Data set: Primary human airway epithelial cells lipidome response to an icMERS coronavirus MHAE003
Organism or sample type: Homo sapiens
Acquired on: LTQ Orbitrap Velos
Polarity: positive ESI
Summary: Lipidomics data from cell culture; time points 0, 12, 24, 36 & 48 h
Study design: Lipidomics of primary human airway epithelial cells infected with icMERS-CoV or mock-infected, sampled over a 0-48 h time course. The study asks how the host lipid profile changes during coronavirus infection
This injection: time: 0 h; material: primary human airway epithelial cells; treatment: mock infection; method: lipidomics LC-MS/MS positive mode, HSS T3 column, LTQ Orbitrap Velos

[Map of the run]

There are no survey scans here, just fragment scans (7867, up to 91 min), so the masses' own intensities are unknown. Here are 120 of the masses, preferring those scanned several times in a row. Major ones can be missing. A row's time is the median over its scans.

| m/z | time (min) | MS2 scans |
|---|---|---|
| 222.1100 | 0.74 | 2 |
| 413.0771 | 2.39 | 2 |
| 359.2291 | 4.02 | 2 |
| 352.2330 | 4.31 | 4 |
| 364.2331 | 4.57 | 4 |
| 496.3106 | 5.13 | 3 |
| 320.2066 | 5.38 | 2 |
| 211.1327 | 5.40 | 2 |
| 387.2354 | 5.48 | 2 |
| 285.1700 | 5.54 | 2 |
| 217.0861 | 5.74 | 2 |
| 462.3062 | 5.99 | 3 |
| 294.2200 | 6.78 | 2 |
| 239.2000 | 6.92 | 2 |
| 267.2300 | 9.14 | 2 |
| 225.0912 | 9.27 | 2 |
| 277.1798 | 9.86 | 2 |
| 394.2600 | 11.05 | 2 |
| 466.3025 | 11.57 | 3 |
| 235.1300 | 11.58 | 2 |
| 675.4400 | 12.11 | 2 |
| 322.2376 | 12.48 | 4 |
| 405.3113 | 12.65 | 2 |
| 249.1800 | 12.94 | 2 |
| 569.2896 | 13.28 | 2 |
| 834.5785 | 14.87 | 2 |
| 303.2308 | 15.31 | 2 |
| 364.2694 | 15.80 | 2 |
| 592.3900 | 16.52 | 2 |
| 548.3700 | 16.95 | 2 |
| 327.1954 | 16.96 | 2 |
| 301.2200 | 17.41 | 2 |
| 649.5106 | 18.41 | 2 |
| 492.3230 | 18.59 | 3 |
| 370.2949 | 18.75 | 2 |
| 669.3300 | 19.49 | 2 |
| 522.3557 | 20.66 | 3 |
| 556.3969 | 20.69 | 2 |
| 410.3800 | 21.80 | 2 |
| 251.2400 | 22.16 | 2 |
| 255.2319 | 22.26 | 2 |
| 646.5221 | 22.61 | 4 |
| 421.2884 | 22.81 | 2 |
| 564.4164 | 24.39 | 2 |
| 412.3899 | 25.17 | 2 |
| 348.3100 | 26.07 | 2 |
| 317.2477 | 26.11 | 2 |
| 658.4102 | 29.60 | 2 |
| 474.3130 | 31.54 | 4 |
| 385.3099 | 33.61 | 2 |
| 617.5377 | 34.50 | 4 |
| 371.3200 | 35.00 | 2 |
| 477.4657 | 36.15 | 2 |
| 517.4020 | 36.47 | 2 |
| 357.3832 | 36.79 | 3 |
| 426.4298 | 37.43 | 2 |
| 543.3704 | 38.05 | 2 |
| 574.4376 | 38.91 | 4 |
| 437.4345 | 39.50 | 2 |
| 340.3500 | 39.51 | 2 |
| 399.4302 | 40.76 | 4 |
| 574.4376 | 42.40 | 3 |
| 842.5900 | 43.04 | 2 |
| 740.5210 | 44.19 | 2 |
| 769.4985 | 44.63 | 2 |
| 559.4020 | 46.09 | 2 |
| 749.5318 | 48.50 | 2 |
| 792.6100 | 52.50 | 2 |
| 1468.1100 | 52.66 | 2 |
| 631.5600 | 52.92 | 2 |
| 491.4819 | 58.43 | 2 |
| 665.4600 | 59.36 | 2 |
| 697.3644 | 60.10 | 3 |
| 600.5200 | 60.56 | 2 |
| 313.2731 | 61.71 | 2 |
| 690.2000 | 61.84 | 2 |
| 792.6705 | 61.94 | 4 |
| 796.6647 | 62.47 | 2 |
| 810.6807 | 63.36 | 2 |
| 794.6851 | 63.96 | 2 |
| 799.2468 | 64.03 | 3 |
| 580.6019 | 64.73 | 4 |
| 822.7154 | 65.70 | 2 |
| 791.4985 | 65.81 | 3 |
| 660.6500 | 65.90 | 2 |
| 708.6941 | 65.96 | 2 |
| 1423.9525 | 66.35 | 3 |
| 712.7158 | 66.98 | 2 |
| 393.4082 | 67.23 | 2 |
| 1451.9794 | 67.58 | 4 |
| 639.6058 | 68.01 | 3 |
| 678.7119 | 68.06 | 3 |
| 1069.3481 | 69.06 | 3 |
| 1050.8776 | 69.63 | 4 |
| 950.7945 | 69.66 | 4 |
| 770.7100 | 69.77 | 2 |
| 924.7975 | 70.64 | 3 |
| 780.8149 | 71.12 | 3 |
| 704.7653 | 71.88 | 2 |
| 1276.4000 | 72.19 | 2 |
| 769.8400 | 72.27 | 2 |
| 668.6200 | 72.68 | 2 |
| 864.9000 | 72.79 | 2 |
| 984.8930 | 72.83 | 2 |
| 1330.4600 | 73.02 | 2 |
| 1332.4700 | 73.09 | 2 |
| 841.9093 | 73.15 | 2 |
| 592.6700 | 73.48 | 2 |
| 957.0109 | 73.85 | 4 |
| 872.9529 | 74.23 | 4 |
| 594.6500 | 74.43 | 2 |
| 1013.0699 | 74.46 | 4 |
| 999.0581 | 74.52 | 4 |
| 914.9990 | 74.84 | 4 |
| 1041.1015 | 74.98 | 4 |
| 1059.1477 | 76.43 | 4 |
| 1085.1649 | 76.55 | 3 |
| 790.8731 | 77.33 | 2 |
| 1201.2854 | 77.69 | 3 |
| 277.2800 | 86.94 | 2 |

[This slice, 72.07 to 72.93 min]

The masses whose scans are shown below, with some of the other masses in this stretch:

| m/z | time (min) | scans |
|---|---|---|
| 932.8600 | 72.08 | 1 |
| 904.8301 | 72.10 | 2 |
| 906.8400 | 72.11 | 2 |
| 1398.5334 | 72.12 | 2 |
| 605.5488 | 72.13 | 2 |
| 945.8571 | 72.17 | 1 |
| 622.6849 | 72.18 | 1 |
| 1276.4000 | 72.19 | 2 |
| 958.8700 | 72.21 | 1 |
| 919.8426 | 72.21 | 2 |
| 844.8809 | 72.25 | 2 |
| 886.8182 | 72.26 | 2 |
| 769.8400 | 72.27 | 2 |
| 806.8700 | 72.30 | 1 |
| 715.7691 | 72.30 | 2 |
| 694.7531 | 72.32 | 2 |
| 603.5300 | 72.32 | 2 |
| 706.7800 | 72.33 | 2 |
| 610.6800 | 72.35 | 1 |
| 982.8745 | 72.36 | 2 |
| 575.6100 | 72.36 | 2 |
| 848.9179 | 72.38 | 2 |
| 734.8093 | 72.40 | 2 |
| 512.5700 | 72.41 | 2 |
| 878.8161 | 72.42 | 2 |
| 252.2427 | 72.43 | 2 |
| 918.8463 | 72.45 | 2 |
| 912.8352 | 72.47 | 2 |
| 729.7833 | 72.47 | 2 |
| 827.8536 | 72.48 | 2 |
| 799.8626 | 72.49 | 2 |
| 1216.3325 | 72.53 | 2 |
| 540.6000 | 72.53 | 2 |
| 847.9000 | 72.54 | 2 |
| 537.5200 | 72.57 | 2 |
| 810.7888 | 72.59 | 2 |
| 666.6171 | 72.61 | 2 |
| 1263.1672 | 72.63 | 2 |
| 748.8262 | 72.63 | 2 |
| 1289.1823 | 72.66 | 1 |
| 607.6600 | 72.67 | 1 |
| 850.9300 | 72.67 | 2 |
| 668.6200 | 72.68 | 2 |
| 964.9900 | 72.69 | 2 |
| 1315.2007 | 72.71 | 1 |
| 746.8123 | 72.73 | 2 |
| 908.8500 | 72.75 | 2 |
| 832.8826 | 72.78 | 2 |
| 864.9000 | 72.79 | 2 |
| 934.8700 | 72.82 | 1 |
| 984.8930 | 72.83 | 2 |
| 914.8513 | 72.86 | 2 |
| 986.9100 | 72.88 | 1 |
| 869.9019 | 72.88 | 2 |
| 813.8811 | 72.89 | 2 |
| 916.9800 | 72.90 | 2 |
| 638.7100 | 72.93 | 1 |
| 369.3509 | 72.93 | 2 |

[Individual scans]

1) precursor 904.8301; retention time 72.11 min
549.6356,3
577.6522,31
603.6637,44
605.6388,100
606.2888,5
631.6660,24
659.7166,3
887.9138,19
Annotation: Tentative composition C57H110NO6+.

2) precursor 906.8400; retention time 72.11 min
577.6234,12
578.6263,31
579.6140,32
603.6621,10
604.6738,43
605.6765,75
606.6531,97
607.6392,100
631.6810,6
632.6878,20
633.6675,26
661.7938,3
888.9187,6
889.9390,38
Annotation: Tentative composition C57H112NO6+. Confidence 0.83. Class: Glycerolipids. This scan alone may not settle the call.
Peaks: 607.6392 C41H83O2+; 606.6531 C41H84NO+; 604.6738 C42H86N+; 578.6263 C39H80NO+

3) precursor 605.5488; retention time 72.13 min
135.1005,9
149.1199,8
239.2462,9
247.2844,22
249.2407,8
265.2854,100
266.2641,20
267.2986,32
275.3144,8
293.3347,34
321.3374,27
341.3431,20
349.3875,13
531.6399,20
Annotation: Composition C39H73O4+; not identified further. This scan alone may not settle the call.

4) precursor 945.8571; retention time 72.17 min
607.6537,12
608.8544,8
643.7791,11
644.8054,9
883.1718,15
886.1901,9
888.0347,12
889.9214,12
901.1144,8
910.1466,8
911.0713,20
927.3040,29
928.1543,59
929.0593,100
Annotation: Tentative composition C59H113N2O6+. Another ion of the same compound would help confirm this. Much of the strong signal is not assigned to this ion.

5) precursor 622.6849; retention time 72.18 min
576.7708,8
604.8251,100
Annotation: Tentative composition C42H88NO+. This scan alone may not settle the call.

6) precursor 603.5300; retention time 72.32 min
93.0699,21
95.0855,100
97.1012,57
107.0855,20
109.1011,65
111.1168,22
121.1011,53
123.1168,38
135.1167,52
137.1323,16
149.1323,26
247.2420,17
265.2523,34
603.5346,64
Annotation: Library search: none. Formula candidates: C34H71N2O6+, score 0.31; C39H71O4+, score 0.14. By mass alone: 149.1323 C11H17+, 137.1323 C10H17+, 135.1167 C10H15+, 123.1168 C9H15+, 121.1011 C9H13+, 111.1168 C8H15+, 109.1011 C8H13+, 107.0855 C8H11+, 97.1012 C7H13+, 95.0855 C7H11+, 93.0699 C7H9+.

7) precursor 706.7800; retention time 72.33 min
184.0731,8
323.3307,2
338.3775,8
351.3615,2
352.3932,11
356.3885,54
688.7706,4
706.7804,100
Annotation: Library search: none. Formula candidates: C48H100NO+, score 0.66. Assuming C48H100NO+: fragments: 688.7706 C48H98N+, 356.3885 C23H50NO+, 352.3932 C24H50N+, 338.3775 C23H48N+.

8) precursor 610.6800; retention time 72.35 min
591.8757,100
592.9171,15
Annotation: Reads as inorganic or metal-containing ion. Confidence 0.80.

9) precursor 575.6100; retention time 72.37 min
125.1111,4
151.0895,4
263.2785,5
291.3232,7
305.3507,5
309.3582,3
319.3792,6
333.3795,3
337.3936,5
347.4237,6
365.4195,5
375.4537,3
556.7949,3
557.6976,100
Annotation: Composition C40H79O+; not identified further. This scan alone may not settle the call. Much of the strong signal is not assigned to this ion.

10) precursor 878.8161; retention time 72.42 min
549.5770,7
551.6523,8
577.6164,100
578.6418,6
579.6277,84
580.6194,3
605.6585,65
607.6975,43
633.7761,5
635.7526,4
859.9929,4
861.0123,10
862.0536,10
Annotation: Composition C55H108NO6+; not identified further. Confidence 0.96. Class: Glycerolipids. This scan alone may not settle the call.
Peaks: 605.6585 C42H85O+

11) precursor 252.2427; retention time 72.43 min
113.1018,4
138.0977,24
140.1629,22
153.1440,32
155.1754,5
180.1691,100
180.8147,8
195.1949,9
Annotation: Tentative composition C15H30N3+. This scan alone may not settle the call. Much of the strong signal is not assigned to this ion.

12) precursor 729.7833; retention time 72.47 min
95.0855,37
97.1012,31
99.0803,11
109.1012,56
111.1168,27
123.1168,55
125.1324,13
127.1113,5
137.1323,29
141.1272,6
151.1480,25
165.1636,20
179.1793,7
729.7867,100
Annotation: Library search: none. Formula candidates: C51H101O+, score 0.77. If right, neutral C51H100O, [M+H]+. Assuming C51H101O+: peaks explained: 179.1793 C13H23+, 165.1636 C12H21+, 151.1480 C11H19+, 141.1272 C9H17O+, 137.1323 C10H17+, 127.1113 C8H15O+, 125.1324 C9H17+, 123.1168 C9H15+, 111.1168 C8H15+, 109.1012 C8H13+, 99.0803 C6H11O+, 97.1012 C7H13+, 95.0855 C7H11+.

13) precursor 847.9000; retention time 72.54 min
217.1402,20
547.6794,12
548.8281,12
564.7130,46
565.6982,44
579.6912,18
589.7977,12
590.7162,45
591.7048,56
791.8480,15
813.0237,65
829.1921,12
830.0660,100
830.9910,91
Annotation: Tentative composition C57H116NO2+. What was isolated is the M+1 isotope of that ion.

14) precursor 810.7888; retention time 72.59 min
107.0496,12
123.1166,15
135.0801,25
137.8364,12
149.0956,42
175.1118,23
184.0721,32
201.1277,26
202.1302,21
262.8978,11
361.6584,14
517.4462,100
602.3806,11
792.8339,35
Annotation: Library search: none. No formula scored well. By mass alone: 123.1166 C9H15+.

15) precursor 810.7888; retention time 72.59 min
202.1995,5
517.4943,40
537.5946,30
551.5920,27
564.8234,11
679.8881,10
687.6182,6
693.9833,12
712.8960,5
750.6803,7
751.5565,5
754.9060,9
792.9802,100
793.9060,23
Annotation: Tentative composition C51H104NO5+. This scan alone may not settle the call.

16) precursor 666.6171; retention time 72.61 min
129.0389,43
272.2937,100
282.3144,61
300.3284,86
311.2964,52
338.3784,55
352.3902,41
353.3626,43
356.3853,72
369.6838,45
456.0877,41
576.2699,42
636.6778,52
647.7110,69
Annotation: Tentative composition C45H80NO2+. Another ion of the same compound would help confirm this.

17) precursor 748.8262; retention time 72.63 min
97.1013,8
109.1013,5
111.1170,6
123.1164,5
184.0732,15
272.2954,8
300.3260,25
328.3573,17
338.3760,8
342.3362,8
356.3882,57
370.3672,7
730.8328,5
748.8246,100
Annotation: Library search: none. Formula candidates: C51H106NO+, score 0.65. Assuming C51H106NO+: peaks explained: 356.3882 C23H50NO+, 338.3760 C23H48N+, 328.3573 C21H46NO+, 300.3260 C19H42NO+, 272.2954 C17H38NO+, 123.1164 C9H15+, 111.1170 C8H15+, 109.1013 C8H13+, 97.1013 C7H13+.

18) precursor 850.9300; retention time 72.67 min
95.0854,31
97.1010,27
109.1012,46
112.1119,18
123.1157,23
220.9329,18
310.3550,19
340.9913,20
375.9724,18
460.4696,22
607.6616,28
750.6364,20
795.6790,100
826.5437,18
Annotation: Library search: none. No formula scored well. By mass alone: 112.1119 C7H14N+, 109.1012 C8H13+, 97.1010 C7H13+, 95.0854 C7H11+.

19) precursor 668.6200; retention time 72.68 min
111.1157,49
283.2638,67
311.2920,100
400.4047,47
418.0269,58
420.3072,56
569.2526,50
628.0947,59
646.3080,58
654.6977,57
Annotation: Tentative composition C41H82NO5+.

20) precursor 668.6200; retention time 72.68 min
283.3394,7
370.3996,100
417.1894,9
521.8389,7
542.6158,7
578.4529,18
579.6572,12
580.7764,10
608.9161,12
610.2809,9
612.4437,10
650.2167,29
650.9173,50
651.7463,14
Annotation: Tentative composition C41H82NO5+. This scan alone may not settle the call.

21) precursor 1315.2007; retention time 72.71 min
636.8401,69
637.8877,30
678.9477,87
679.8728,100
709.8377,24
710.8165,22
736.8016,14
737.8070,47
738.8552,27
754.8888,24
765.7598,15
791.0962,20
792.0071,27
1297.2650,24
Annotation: Composition C90H156NO4+; not identified further. Another ion of the same compound would help confirm this. Much of the strong signal is not assigned to this ion.

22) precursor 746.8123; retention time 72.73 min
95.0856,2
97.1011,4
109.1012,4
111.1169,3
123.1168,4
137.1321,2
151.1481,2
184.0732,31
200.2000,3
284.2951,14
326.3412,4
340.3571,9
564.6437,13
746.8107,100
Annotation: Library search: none. No formula scored well. By mass alone: 151.1481 C11H19+, 137.1321 C10H17+, 123.1168 C9H15+, 111.1169 C8H15+, 109.1012 C8H13+, 97.1011 C7H13+, 95.0856 C7H11+.

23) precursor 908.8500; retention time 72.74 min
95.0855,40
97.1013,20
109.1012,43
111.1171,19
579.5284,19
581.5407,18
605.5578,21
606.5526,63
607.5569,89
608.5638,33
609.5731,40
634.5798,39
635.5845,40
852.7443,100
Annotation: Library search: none. No formula scored well. By mass alone: 111.1171 C8H15+, 109.1012 C8H13+, 97.1013 C7H13+, 95.0855 C7H11+.

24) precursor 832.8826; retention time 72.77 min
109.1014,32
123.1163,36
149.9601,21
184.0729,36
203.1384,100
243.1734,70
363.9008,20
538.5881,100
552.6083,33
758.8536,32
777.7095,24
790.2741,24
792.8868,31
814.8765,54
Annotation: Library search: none. No formula scored well. Precursor loses H2O to 814.8765. By mass alone: 123.1163 C9H15+, 109.1014 C8H13+.

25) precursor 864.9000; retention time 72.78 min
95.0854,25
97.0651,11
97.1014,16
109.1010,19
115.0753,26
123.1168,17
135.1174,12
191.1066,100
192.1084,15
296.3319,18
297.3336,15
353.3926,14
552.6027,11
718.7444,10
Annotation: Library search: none. No formula scored well. By mass alone: 135.1174 C10H15+, 123.1168 C9H15+, 109.1010 C8H13+, 97.1014 C7H13+, 95.0854 C7H11+.

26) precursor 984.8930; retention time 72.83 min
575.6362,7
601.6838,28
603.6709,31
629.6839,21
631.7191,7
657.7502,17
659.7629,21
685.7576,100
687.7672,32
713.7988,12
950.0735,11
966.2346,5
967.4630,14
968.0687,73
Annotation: Composition C63H118NO6+; not identified further.

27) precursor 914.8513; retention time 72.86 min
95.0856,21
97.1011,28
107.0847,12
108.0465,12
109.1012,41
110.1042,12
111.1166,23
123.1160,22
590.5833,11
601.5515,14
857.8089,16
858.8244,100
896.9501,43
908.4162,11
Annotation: Tentative composition C59H112NO5+. Confidence 0.84.
Structure candidates for C59H111NO5 [M+H]+, most likely first: CCCCCCC=CCC=CCCCCCCCC(=O)OCCCCCCCCC=CCCCCCC(=O)NC(CO)C(O)CCCCCCCCCCCCCCCCCCCCC (0.04); CCCCCC=CCCCCCCCC(=O)OCCCCCC=CC=CCCCCCCCCC(=O)NC(CO)C(O)CCCCCCCCCCCCCCCCCCCCCCC (0.03); CCCCC=CCC=CCCCCCCCC(=O)OCCCCCCC=CCCCCCCCCCC(=O)NC(CO)C(O)CCCCCCCCCCCCCCCCCCCCC (0.03); CCCCCCC=CCC=CCCCCCCCC(=O)OCCCCCCCCCC=CCCCCCCCC(=O)NC(CO)C(O)CCCCCCCCCCCCCCCCCC (0.03); CCCCC=CCCCCCCCC(=O)OCCCCCC=CC=CCCCCCCCCC(=O)NC(CO)C(O)CCCCCCCCCCCCCCCCCCCCCCCC (0.03); something else (0.84)
Peaks: 858.8244 C56H108NO4+ loss of C3H4O; 601.5515 C40H73O3+; 590.5833 C39H76NO2+; 123.1160 C9H15+; 111.1166 C8H15+; 109.1012 C8H13+; 107.0847 C8H11+; 97.1011 C7H13+; 95.0856 C7H11+

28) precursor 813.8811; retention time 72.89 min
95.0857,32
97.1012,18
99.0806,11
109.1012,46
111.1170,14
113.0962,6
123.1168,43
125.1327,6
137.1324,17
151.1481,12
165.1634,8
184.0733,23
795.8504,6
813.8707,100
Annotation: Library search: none. No formula scored well. By mass alone: 165.1634 C12H21+, 151.1481 C11H19+, 137.1324 C10H17+, 125.1327 C9H17+, 123.1168 C9H15+, 111.1170 C8H15+, 109.1012 C8H13+, 97.1012 C7H13+, 95.0857 C7H11+.

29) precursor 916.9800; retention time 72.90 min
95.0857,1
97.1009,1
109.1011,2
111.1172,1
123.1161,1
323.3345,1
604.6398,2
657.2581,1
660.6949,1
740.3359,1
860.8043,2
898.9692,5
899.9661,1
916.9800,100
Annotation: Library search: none. No formula scored well. Precursor loses H2O to 898.9692. By mass alone: 111.1172 C8H15+, 109.1011 C8H13+, 97.1009 C7H13+, 95.0857 C7H11+.

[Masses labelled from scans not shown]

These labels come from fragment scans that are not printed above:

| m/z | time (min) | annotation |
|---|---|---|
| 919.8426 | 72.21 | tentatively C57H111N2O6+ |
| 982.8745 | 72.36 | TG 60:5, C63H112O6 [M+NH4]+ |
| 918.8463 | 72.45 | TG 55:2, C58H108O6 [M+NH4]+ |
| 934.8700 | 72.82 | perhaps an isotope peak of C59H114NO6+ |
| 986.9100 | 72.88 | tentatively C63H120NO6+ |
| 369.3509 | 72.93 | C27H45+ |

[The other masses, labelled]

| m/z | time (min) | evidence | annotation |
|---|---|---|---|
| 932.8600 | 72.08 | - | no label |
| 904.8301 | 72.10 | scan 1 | tentatively C57H110NO6+ |
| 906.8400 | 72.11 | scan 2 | tentatively C57H112NO6+ |
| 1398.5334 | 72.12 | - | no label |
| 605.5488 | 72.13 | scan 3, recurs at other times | probably C39H73O4+ (perhaps background, or a peak's tail) |
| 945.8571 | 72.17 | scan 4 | tentatively C59H113N2O6+ (the spectrum may be mixed) |
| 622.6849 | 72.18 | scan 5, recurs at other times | tentatively C42H88NO+ (perhaps background, or a peak's tail) |
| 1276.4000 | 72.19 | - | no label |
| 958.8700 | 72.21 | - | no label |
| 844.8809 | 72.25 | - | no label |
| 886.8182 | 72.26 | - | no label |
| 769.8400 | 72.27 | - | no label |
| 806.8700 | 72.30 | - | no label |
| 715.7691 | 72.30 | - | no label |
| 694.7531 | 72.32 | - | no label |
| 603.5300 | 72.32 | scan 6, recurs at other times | no label (perhaps background, or a peak's tail) |
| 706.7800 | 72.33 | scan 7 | no label |
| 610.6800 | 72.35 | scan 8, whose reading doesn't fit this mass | no label |
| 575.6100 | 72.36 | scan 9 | probably C40H79O+ (the spectrum may be mixed) |
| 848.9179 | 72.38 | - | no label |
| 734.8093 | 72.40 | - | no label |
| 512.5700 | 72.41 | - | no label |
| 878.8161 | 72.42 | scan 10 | probably C55H108NO6+ |
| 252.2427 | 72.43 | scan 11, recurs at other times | tentatively C15H30N3+ (the spectrum may be mixed) (perhaps background, or a peak's tail) |
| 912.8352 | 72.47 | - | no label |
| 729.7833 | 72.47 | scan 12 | no label |
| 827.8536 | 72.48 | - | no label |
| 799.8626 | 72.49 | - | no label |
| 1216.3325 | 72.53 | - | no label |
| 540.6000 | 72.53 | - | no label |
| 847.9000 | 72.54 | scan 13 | perhaps an isotope peak of C57H116NO2+ |
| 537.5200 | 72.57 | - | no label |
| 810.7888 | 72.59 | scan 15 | tentatively C51H104NO5+ |
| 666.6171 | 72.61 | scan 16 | tentatively C45H80NO2+ |
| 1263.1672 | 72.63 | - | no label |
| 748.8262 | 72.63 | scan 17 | no label |
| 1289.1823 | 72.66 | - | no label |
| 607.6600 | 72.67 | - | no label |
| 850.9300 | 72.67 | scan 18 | no label |
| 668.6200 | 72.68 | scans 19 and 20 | tentatively C41H82NO5+ |
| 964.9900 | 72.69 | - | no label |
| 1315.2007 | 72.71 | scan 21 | probably C90H156NO4+ (the spectrum may be mixed) |
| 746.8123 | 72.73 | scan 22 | no label |
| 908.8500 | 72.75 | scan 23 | no label |
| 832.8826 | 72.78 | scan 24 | no label |
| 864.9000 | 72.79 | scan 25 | no label |
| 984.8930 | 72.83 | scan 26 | probably C63H118NO6+ |
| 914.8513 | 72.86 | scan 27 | tentatively C59H112NO5+ |
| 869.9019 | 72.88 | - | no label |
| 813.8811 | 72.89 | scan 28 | no label |
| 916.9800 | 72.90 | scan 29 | no label |
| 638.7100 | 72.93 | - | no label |